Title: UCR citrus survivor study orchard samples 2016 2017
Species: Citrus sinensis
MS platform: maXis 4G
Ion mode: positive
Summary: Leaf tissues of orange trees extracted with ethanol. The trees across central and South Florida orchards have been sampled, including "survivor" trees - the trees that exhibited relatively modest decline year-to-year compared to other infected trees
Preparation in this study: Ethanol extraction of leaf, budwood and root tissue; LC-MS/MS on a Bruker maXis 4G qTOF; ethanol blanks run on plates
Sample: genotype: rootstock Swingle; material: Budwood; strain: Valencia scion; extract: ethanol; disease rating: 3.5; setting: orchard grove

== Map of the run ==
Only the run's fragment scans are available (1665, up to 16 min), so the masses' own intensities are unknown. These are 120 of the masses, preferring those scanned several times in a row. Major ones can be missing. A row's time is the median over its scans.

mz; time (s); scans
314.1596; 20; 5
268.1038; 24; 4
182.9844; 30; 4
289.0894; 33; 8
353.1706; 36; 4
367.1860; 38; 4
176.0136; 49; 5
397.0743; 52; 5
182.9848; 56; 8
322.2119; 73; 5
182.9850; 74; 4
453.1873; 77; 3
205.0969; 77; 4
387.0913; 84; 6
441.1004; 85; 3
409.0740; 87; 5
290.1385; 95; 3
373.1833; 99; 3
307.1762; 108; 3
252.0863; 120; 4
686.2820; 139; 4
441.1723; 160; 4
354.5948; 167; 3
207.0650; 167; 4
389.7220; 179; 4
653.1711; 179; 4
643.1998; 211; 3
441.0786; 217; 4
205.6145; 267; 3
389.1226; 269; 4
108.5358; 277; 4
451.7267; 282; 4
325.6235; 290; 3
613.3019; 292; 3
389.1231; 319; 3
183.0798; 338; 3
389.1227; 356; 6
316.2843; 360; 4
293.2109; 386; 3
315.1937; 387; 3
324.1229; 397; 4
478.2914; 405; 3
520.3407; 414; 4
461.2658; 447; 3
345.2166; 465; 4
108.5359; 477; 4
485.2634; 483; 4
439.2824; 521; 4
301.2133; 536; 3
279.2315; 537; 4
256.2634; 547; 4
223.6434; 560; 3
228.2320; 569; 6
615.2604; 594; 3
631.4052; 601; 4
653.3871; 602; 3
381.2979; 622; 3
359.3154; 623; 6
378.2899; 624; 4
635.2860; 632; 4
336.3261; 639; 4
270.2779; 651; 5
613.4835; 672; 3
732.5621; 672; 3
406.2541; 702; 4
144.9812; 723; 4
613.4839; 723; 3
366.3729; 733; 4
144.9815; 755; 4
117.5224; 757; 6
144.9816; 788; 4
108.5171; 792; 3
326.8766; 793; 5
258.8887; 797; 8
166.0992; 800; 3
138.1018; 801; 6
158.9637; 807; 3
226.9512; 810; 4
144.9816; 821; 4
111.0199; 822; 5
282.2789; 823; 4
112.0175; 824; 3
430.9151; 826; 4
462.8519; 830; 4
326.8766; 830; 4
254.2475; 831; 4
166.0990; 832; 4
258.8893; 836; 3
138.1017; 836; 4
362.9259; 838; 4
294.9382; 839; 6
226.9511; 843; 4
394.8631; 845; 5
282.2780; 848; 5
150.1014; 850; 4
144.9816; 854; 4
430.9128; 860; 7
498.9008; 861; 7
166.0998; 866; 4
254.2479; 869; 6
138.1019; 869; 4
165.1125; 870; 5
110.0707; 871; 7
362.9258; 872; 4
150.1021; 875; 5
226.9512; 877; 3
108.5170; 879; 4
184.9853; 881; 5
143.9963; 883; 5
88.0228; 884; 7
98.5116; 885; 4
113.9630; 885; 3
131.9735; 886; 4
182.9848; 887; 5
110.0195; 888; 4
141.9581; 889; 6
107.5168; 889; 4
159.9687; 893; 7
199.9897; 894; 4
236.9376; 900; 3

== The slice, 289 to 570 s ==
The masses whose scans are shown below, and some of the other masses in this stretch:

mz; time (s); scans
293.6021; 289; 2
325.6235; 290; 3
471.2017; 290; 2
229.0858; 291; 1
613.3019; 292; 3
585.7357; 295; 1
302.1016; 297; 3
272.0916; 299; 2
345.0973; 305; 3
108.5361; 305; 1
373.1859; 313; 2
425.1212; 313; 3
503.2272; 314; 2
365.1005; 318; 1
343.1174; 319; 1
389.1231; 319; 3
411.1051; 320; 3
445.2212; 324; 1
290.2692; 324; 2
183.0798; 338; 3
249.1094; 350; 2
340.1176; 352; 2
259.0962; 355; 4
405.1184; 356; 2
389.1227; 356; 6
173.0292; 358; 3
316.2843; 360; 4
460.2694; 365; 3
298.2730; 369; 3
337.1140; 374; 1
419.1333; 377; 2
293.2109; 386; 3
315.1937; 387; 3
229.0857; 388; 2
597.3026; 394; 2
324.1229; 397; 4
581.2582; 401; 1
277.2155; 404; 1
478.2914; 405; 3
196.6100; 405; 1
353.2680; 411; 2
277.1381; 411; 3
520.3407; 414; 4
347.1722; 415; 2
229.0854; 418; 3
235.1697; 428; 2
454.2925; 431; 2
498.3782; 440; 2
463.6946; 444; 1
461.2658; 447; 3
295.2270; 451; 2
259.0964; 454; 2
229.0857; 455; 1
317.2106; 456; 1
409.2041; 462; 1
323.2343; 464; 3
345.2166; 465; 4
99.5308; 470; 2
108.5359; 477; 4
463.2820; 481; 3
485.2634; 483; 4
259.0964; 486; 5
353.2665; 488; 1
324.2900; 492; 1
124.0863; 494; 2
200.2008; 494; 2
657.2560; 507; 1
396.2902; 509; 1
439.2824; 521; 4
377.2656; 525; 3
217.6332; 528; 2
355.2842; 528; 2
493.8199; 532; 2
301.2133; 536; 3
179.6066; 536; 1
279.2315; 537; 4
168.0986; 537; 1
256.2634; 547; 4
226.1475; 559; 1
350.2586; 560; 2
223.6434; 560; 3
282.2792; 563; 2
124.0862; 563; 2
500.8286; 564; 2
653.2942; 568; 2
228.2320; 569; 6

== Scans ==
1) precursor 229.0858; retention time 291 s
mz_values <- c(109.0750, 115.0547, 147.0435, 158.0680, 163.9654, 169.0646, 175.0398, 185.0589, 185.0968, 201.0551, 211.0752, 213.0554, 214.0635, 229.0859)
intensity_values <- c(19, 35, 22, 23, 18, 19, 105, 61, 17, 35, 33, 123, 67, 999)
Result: The ion is C14H13O3+.
Peaks: 115.0547: C9H7+; 147.0435: C9H7O2+; 169.0646: C12H9O+; 175.0398: C10H7O3+; 185.0589: C12H9O2+; 185.0968: C13H13O+; 201.0551: C12H9O3+; 211.0752: C14H11O2+; 213.0554: C13H9O3+; 229.0859: C14H13O3+ (precursor)

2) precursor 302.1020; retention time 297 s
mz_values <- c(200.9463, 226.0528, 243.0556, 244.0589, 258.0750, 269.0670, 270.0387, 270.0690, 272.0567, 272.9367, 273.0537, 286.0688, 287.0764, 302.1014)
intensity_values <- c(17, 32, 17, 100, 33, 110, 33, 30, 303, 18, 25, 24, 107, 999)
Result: Likely formula C16H15NO5 ([M+H]+, ion C16H16NO5+). Class: Quinolines and derivatives.
Peaks: 244.0589: C13H10NO4+; 258.0750: C14H12NO4+; 272.0567: C14H10NO5+; 286.0688: C15H12NO5+; 302.1014: C16H16NO5+ (precursor)

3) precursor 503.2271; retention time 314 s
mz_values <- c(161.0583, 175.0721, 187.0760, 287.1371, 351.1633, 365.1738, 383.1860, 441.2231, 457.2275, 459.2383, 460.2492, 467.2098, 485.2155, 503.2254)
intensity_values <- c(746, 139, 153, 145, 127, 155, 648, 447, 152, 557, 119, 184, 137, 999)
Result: Tentative composition C27H35O9+.
Candidates for C27H34O9 [M+H]+, with the chance of each: 15% Cyclocalamin, COC(=O)CC1OC(C)(C)C2C(=O)C(O)C3(C)C(CCC4(C)C(c5ccoc5)OC(=O)C5OC543)C12C; 13% Isocyclocalamin, COC(=O)CC1OC(C)(C)C2C(O)C(=O)C3(C)C(CCC4(C)C(c5ccoc5)OC(=O)C5OC543)C12C; 6% COC(=O)CC1OC(C)(C)C2CC(=O)C3(C)C(C(O)CC4(C)C(c5ccoc5)OC(=O)C5OC543)C12C; 4% COC(=O)CC1OC(C)(C)C2CC(=O)C3(C)C(CCC4(C)C(c5ccoc5)OC(=O)C5OC543)C12CO; 62% not listed
Peaks: 161.0583: C10H9O2+; 187.0760: C12H11O2+; 351.1633: C15H27O9+; 365.1738: C23H25O4+; 383.1860: C23H27O5+; 441.2231: C26H33O6+; 459.2383: C26H35O7+; 467.2098: C27H31O7+; 485.2155: C27H33O8+; 503.2254: C27H35O9+ (precursor)

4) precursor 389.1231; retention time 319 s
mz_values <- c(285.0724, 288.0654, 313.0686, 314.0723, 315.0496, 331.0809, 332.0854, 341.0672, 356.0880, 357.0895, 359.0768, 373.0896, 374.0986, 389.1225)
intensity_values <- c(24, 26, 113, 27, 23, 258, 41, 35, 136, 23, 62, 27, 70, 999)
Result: Tentative: Artemetin (C20H20O8, [M+H]+), COc1ccc(-c2oc3cc(OC)c(OC)c(O)c3c(=O)c2OC)cc1OC, or a close isomer. Compound class: Flavonoids.
Peaks: 313.0686: C17H13O6+; 315.0496: C16H11O7+; 331.0809: C17H15O7+; 341.0672: C18H13O7+; 359.0768: C18H15O8+; 373.0896: C19H17O8+; 389.1225: C20H21O8+ (precursor)

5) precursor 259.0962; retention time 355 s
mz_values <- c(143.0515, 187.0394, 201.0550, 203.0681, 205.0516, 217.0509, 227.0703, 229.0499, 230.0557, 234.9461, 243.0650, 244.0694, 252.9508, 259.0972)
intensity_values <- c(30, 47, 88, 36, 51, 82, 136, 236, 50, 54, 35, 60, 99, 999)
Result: The ion is C15H15O4+.
Candidates for C15H14O4 [M+H]+, with the chance of each: 10% 4-methoxy-8,8-dimethylpyrano[2,3-f]chromen-2-one, COc1cc(=O)oc2c3c(ccc12)OC(C)(C)C=C3; 7% 5-Methoxyseselin, COc1cc2c(c3oc(=O)ccc13)C=CC(C)(C)O2; 83% not listed
Peaks: 187.0394: C11H7O3+; 201.0550: C12H9O3+; 203.0681: C12H11O3+; 217.0509: C12H9O4+; 227.0703: C14H11O3+; 229.0499: C13H9O4+; 243.0650: C14H11O4+; 259.0972: C15H15O4+ (precursor)

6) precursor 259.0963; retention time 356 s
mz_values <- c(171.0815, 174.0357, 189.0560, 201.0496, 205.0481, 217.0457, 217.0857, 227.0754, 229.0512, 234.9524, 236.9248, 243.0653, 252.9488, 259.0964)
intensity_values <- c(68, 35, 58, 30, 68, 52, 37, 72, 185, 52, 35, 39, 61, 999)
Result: The ion is C15H15O4+.
Candidates for C15H14O4 [M+H]+, with the chance of each: 5% Alloxanthoxyletin, COc1cc2oc(=O)ccc2c2c1C=CC(C)(C)O2; 4% 4-methoxy-8,8-dimethylpyrano[2,3-f]chromen-2-one, COc1cc(=O)oc2c3c(ccc12)OC(C)(C)C=C3; 4% 5-Methoxyseselin, COc1cc2c(c3oc(=O)ccc13)C=CC(C)(C)O2; 4% Xanthoxyletin, COc1c2c(cc3oc(=O)ccc13)OC(C)(C)C=C2; 83% not listed
Peaks: 171.0815: C12H11O+; 189.0560: C11H9O3+; 205.0481: C11H9O4+; 217.0857: C13H13O3+; 229.0512: C13H9O4+; 243.0653: C14H11O4+; 259.0964: C15H15O4+ (precursor)

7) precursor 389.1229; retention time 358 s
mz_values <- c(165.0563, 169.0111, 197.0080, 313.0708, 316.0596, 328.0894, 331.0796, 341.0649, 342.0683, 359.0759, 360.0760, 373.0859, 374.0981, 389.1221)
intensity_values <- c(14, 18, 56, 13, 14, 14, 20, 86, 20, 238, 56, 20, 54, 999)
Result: [M+H]+ of C20H20O8. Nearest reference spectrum 5-Demethylnobiletin, o1c(-c2ccc(OC)c(OC)c2)cc(=O)c2c(O)c(OC)c(OC)c(OC)c12; the fit is partial, so an isomer is as likely. (Phenylpropanoids and polyketides / Flavonoids).
Peaks: 197.0080: C8H5O6+; 313.0708: C17H13O6+; 331.0796: C17H15O7+; 341.0649: C18H13O7+; 359.0759: C18H15O8+; 389.1221: C20H21O8+ (precursor)

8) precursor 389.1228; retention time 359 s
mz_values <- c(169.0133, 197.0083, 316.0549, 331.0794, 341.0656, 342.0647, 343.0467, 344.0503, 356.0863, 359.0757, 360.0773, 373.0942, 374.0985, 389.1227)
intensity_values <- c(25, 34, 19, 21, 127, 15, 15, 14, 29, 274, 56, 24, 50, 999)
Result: [M+H]+, C20H20O8, COc1c(OC)c(O)c2c(=O)cc(-c3ccc(OC)c(OC)c3)oc2c1OC, 5-Demethylnobiletin [level 2]. Compound class: Phenylpropanoids and polyketides > Flavonoids.
Peaks: 169.0133: C7H5O5+; 197.0083: C8H5O6+; 331.0794: C17H15O7+; 341.0656: C18H13O7+; 359.0757: C18H15O8+; 373.0942: C19H17O8+; 389.1227: C20H21O8+ (precursor)

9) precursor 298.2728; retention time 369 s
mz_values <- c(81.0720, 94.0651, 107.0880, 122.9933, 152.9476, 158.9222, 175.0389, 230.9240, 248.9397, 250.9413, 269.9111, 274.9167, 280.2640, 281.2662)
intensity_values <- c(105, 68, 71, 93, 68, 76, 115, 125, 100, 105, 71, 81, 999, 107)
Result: The ion is C18H36NO2+.
Peaks: 94.0651: C6H8N+; 280.2640: C18H34NO+

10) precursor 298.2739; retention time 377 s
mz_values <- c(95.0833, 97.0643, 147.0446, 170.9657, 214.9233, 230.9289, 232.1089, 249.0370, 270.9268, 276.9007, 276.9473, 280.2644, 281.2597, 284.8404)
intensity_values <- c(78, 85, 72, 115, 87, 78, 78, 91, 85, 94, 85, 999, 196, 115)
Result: The ion is C18H36NO2+.
Peaks: 97.0643: C6H9O+; 280.2644: C18H34NO+

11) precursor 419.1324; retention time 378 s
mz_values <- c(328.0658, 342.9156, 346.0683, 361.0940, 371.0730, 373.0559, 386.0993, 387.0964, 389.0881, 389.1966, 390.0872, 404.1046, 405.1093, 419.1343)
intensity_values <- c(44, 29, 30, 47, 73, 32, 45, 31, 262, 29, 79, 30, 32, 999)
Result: Likely formula C21H22O9 ([M+H]+, ion C21H23O9+). Class: Flavonoids.
Candidates for C21H22O9 [M+H]+, with the chance of each: 7% Natsudaidain, COc1ccc(-c2oc3c(OC)c(OC)c(OC)c(OC)c3c(=O)c2O)cc1OC; 5% 8-Hydroxy-3,5,7,3',4',5'-hexamethoxyflavone, COc1cc(-c2oc3c(O)c(OC)cc(OC)c3c(=O)c2OC)cc(OC)c1OC; 3% Gardenin A, COc1cc(-c2cc(=O)c3c(O)c(OC)c(OC)c(OC)c3o2)cc(OC)c1OC; 85% not listed
Peaks: 361.0940: C18H17O8+; 371.0730: C19H15O8+; 389.0881: C19H17O9+; 419.1343: C21H23O9+ (precursor)

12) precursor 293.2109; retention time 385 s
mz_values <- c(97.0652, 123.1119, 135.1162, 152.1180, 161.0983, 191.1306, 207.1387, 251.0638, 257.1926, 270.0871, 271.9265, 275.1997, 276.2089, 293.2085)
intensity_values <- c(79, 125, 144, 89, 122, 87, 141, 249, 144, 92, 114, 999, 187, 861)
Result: The ion is C18H29O3+.
Peaks: 97.0652: C6H9O+; 135.1162: C10H15+; 207.1387: C13H19O2+; 275.1997: C18H27O2+; 293.2085: C18H29O3+ (precursor)

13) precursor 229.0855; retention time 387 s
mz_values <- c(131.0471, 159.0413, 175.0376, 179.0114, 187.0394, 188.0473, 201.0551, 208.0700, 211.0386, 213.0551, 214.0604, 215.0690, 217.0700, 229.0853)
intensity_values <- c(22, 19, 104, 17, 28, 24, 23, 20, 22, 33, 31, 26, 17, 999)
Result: The ion is C14H13O3+.
Candidates, with the chance of each: 10% Marmesin, CC(C)(O)C1Cc2cc3ccc(=O)oc3cc2O1 as [M+H-H2O]+; 7% Seselin, CC1(C)C=Cc2c(ccc3ccc(=O)oc23)O1 as [M+H]+; 83% not listed
Peaks: 175.0376: C10H7O3+; 187.0394: C11H7O3+; 201.0551: C12H9O3+; 213.0551: C13H9O3+; 215.0690: C13H11O3+; 229.0853: C14H13O3+ (precursor)

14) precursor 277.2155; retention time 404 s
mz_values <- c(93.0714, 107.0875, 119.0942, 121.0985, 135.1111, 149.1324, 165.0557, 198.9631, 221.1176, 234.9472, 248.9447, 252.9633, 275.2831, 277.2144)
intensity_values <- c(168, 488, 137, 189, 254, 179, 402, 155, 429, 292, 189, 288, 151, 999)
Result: The ion is C18H29O2+. This scan alone may not settle the call. Much of the strong signal is not assigned to this ion.

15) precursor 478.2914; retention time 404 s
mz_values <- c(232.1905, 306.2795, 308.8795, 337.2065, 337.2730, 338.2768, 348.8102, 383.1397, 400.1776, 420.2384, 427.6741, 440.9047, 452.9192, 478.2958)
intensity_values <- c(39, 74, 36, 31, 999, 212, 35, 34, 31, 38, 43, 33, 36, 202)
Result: Lipid: LPE 18:2 (C23H44NO7P, [M+H]+).
Peaks: 306.2795: C20H36NO+; 337.2730: C21H37O3+; 478.2958: C23H45NO7P+ (precursor)

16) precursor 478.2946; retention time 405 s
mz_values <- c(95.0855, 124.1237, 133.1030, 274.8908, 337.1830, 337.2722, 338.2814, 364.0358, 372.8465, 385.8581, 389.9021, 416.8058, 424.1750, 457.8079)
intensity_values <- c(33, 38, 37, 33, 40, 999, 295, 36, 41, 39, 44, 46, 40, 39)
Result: lysophosphatidylethanolamine; LPE 18:2; C23H44NO7P; [M+H]+.
Peaks: 337.2722: C21H37O3+; 338.2814: C17H41NO3P+

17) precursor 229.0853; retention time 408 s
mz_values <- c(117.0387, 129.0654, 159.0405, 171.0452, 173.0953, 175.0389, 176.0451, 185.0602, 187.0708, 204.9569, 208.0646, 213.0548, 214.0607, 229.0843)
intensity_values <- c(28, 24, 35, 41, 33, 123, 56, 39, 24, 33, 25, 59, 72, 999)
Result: The ion is C14H13O3+.
Candidates, with the chance of each: 7% angenomalin, C=C(C)C1Cc2c(ccc3ccc(=O)oc23)O1 as [M+H]+; 7% Marmesin, CC(C)(O)C1Cc2cc3ccc(=O)oc3cc2O1 as [M+H-H2O]+; 4% 2-prop-1-en-2-yl-2,3-dihydrofuro[2,3-g]chromen-6-one, C=C(C)C1Cc2cc3oc(=O)ccc3cc2O1 as [M+H]+; 82% not listed
Peaks: 171.0452: C11H7O2+; 173.0953: C12H13O+; 175.0389: C10H7O3+; 185.0602: C12H9O2+; 213.0548: C13H9O3+; 229.0843: C14H13O3+ (precursor)

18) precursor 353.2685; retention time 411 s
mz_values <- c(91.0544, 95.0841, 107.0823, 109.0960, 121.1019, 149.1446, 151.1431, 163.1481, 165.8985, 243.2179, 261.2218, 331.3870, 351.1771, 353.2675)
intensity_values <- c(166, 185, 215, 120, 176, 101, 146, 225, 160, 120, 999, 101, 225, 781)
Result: The ion is C21H37O4+.
Peaks: 91.0544: C7H7+; 95.0841: C7H11+; 121.1019: C9H13+; 163.1481: C12H19+; 261.2218: C18H29O+; 353.2675: C21H37O4+ (precursor)

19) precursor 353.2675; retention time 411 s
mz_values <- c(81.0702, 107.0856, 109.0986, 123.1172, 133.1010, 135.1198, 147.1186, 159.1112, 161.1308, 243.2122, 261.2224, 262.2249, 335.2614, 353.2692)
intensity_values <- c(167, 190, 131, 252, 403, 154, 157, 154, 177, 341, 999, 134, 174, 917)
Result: The ion is C21H37O4+. Class: Fatty Acyls.
Peaks: 81.0702: C6H9+; 107.0856: C8H11+; 123.1172: C9H15+; 133.1010: C10H13+; 161.1308: C12H17+; 243.2122: C18H27+; 261.2224: C18H29O+; 353.2692: C21H37O4+ (precursor)

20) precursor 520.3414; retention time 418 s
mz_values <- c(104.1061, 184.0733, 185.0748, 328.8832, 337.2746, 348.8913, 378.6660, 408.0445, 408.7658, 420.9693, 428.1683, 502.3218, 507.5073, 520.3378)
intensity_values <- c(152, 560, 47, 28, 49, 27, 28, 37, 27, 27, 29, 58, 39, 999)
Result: Level 3: LPC 18:2 | C26H50NO7P | [M+H]+.
Peaks: 104.1061: C5H14NO+; 184.0733: C5H15NO4P+; 337.2746: C21H37O3+; 520.3378: C26H51NO7P+ (precursor)

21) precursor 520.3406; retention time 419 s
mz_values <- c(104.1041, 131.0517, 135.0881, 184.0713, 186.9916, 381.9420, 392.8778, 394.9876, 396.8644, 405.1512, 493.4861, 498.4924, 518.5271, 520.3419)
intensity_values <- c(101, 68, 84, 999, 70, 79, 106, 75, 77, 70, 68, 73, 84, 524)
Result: The ion is C26H51NO7P+. Class: Glycerophospholipids.

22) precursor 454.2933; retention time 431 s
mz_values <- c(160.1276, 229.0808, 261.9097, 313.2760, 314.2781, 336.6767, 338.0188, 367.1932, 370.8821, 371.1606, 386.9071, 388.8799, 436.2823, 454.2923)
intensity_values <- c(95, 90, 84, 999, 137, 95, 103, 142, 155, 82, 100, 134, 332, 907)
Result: lysophosphatidylethanolamine; LPE 16:0; C21H44NO7P; [M+H]+.
Peaks: 313.2760: C19H37O3+; 436.2823: C21H43NO6P+; 454.2923: C21H45NO7P+ (precursor)

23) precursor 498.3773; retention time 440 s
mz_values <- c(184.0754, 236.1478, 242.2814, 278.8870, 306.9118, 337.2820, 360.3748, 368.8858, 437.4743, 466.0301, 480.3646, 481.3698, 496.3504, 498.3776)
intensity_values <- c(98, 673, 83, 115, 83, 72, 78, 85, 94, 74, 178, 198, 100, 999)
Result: Level 3: LDGTS 18:2 | C28H51NO6 | [M+H]+.
Peaks: 236.1478: C10H22NO5+; 480.3646: C28H50NO5+; 498.3776: C28H52NO6+ (precursor)

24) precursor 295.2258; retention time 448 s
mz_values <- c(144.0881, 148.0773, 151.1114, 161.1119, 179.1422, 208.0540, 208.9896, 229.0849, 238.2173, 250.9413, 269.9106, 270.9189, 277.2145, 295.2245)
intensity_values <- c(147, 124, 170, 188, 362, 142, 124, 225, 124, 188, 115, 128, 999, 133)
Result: Likely formula C18H30O3 ([M+H]+, ion C18H31O3+).

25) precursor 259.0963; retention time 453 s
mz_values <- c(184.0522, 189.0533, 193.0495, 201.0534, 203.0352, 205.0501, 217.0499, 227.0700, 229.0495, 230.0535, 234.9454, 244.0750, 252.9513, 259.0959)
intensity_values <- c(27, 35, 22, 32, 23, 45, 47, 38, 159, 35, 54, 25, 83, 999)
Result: The ion is C15H15O4+.
Candidates for C15H14O4 [M+H]+, with the chance of each: 7% 5-Methoxyseselin, COc1cc2c(c3oc(=O)ccc13)C=CC(C)(C)O2; 5% Alloxanthoxyletin, COc1cc2oc(=O)ccc2c2c1C=CC(C)(C)O2; 5% 4-methoxy-8,8-dimethylpyrano[2,3-f]chromen-2-one, COc1cc(=O)oc2c3c(ccc12)OC(C)(C)C=C3; 83% not listed
Peaks: 189.0533: C11H9O3+; 193.0495: C10H9O4+; 201.0534: C12H9O3+; 203.0352: C11H7O4+; 205.0501: C11H9O4+; 217.0499: C12H9O4+; 227.0700: C14H11O3+; 229.0495: C13H9O4+; 259.0959: C15H15O4+ (precursor)

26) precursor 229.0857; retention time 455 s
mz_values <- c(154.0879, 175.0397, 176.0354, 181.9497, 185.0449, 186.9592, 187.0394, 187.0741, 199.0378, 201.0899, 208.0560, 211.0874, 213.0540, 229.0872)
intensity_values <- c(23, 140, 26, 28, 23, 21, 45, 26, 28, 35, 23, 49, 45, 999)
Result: The ion is C14H13O3+.
Candidates, with the chance of each: 7% Marmesin, CC(C)(O)C1Cc2cc3ccc(=O)oc3cc2O1 as [M+H-H2O]+; 6% 2-prop-1-en-2-yl-2,3-dihydrofuro[2,3-g]chromen-6-one, C=C(C)C1Cc2cc3oc(=O)ccc3cc2O1 as [M+H]+; 4% 2-cyclobutyloxynaphthalene-1,4-dione, O=C1C=C(OC2CCC2)C(=O)c2ccccc21 as [M+H]+; 83% not listed
Peaks: 175.0397: C10H7O3+; 187.0394: C11H7O3+; 187.0741: C12H11O2+; 199.0378: C12H7O3+; 201.0899: C13H13O2+; 213.0540: C13H9O3+; 229.0872: C14H13O3+ (precursor)

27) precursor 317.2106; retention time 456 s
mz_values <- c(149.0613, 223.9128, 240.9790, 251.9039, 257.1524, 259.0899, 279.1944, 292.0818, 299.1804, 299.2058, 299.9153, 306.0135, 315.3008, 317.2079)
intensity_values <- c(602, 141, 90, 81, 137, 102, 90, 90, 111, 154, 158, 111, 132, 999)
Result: Appears at about the same time as scan 24, and the two masses fit one molecule, C18H30O3, as [M+H]+ there and [M+Na]+ here. The ion is then C18H30NaO3+.

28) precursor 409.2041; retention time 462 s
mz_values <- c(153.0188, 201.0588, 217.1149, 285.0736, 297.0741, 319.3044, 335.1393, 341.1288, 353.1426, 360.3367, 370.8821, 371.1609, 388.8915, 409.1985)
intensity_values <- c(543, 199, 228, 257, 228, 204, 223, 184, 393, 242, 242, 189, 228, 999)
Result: Tentative composition C25H29O5+. This scan alone may not settle the call. Much of the strong signal is not assigned to this ion.

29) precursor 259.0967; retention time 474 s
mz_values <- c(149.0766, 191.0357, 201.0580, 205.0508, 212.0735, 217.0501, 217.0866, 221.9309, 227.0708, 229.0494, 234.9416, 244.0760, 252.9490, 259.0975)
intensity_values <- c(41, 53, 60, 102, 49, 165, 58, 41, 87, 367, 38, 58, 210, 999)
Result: The ion is C15H15O4+.
Candidates for C15H14O4 [M+H]+, with the chance of each: 10% 5-Methoxyseselin, COc1cc2c(c3oc(=O)ccc13)C=CC(C)(C)O2; 6% Alloxanthoxyletin, COc1cc2oc(=O)ccc2c2c1C=CC(C)(C)O2; 4% Xanthoxyletin, COc1c2c(cc3oc(=O)ccc13)OC(C)(C)C=C2; 80% not listed
Peaks: 205.0508: C11H9O4+; 217.0501: C12H9O4+; 217.0866: C13H13O3+; 227.0708: C14H11O3+; 229.0494: C13H9O4+; 259.0975: C15H15O4+ (precursor)

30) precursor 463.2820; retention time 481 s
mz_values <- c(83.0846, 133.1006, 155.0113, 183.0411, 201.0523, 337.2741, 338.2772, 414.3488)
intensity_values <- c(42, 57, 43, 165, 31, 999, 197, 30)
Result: Likely formula C23H43O7P ([M+H]+, ion C23H44O7P+). Class: Glycerophospholipids.
Candidates for C23H43O7P [M+H]+, with the chance of each: 50% CCCCCC=CCC=CCCCCCCCC(=O)OCC(O)COP(=O)(O)OCC; 4% CCCCCC=CCC=CCCCCCCCC(=O)OCC(O)COP(=O)(OC)OC (in silico); 3% CCCCCC=CCC=CCCCCCCCC(=O)OC(CO)COP(=O)(O)OCC (in silico); 43% not listed
Peaks: 83.0846: C6H11+; 133.1006: C10H13+; 183.0411: C5H12O5P+; 337.2741: C21H37O3+

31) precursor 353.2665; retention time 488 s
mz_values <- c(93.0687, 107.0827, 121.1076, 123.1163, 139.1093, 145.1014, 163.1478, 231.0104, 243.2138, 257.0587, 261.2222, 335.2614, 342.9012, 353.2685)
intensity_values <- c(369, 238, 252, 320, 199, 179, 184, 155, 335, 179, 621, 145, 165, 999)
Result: The ion is C21H37O4+. This scan alone may not settle the call. Much of the strong signal is not assigned to this ion.

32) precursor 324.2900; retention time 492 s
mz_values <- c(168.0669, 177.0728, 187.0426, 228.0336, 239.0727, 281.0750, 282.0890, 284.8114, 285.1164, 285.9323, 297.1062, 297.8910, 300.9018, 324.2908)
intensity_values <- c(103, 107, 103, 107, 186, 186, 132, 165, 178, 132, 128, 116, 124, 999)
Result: Tentative composition C20H38NO2+. Much of the strong signal is not assigned to this ion.

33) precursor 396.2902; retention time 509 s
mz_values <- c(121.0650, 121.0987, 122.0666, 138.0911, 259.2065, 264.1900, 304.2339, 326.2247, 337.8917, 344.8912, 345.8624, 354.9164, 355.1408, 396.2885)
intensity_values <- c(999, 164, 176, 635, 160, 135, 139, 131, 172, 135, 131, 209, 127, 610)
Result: Tentative composition C26H38NO2+. Much of the strong signal is not assigned to this ion.

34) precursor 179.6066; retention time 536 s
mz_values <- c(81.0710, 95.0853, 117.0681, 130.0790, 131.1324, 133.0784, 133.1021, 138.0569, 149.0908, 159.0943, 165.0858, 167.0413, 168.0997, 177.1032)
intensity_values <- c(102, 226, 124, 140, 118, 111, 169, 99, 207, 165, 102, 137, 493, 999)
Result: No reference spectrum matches. No confident formula.

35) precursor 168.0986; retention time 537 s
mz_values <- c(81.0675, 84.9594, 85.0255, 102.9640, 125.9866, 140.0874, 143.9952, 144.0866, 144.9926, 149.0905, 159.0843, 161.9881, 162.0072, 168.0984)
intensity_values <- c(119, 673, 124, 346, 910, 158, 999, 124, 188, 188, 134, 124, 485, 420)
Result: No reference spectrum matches. No confident formula.

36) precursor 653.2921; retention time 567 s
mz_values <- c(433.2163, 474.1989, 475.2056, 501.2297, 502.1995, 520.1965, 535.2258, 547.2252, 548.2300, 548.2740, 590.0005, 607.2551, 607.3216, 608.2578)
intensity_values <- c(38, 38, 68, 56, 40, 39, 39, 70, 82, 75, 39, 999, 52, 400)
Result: Likely formula C37H40N4O7 ([M+H]+, ion C37H41N4O7+). Class: Tetrapyrroles and derivatives. This scan alone may not settle the call.
Peaks: 547.2252: C34H31N2O5+; 607.2551: C35H35N4O6+

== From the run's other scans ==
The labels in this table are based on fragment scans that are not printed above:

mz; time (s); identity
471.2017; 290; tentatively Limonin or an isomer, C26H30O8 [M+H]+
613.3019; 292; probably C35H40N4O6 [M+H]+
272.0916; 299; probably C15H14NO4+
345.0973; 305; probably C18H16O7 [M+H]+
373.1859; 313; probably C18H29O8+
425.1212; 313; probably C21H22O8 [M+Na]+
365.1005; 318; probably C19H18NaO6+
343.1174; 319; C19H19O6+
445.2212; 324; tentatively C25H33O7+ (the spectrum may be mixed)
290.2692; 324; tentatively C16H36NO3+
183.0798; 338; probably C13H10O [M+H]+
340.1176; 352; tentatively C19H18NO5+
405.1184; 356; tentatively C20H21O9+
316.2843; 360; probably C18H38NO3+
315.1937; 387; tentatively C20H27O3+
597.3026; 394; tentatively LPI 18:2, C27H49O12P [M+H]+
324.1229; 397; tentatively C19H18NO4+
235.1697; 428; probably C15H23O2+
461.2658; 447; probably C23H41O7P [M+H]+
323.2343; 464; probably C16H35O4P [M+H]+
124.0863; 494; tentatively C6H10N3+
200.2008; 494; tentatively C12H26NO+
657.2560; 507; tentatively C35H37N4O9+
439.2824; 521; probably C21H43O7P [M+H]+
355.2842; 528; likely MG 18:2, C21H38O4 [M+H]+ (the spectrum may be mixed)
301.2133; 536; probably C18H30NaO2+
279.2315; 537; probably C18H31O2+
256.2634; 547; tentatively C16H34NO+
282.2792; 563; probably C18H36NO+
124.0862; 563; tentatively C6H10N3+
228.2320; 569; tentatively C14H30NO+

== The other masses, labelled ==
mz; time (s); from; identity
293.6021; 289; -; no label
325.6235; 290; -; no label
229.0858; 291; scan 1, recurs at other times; C14H13O3+ (perhaps background, or a peak's tail)
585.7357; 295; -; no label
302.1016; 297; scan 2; probably C16H15NO5 [M+H]+
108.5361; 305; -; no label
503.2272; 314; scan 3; tentatively C27H35O9+
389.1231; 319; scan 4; tentatively Artemetin or an isomer, C20H20O8 [M+H]+
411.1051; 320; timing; probably [M+Na]+ of the molecule that gives 389.1231 (tentatively Artemetin or an isomer)
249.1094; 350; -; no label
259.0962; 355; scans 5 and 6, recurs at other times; C15H15O4+ (perhaps background, or a peak's tail)
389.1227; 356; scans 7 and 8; putatively 5-Demethylnobiletin, C20H20O8 [M+H]+
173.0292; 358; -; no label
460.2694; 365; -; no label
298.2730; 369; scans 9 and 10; C18H36NO2+
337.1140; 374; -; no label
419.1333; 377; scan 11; probably C21H22O9 [M+H]+
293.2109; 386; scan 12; C18H29O3+
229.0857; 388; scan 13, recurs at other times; C14H13O3+ (perhaps background, or a peak's tail)
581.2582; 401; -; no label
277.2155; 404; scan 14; probably C18H29O2+ (the spectrum may be mixed)
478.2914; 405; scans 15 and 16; LPE 18:2, C23H44NO7P [M+H]+
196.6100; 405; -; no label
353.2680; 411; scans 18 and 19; C21H37O4+
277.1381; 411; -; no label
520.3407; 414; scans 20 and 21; LPC 18:2, C26H50NO7P [M+H]+
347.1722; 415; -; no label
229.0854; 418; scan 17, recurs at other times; C14H13O3+ (perhaps background, or a peak's tail)
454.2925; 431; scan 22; LPE 16:0, C21H44NO7P [M+H]+
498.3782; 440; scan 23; LDGTS 18:2, C28H51NO6 [M+H]+
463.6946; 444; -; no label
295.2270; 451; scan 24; probably C18H30O3 [M+H]+
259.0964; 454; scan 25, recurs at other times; C15H15O4+ (perhaps background, or a peak's tail)
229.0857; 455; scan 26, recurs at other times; C14H13O3+ (perhaps background, or a peak's tail)
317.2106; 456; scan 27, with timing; probably [M+Na]+ of the molecule that gives 295.2270 (C18H30O3)
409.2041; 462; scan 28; tentatively C25H29O5+ (the spectrum may be mixed)
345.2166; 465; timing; probably [M+Na]+ of the molecule that gives 323.2343 (C16H35O4P)
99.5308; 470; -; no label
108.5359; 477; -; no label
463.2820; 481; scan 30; probably C23H43O7P [M+H]+
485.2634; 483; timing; probably [M+Na]+ of the molecule that gives 463.2820 (C23H43O7P)
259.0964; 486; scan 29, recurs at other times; C15H15O4+ (perhaps background, or a peak's tail)
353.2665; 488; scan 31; probably C21H37O4+ (the spectrum may be mixed)
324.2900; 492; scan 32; tentatively C20H38NO2+ (the spectrum may be mixed)
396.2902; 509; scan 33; tentatively C26H38NO2+ (the spectrum may be mixed)
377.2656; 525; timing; probably [M+Na]+ of the molecule that gives 355.2842 (likely MG 18:2)
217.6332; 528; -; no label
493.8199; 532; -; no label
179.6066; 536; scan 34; no label
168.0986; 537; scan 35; no label
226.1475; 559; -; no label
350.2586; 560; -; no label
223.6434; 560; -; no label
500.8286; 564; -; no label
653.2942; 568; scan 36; probably C37H40N4O7 [M+H]+

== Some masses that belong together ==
- At 319 s, 2 masses probably come from one molecule, tentatively Artemetin or an isomer (C20H20O8): 389.1231 [M+H]+ and 411.1051 [M+Na]+.
- At 451 s, 2 masses probably come from one molecule, C18H30O3: 295.2270 [M+H]+ and 317.2106 [M+Na]+.
- At 464 s, 2 masses probably come from one molecule, C16H35O4P: 323.2343 [M+H]+ and 345.2166 [M+Na]+.
- At 481 s, 2 masses probably come from one molecule, C23H43O7P: 463.2820 [M+H]+ and 485.2634 [M+Na]+.
- At 528 s, 2 masses probably come from one molecule, likely MG 18:2 (C21H38O4): 355.2842 [M+H]+ and 377.2656 [M+Na]+.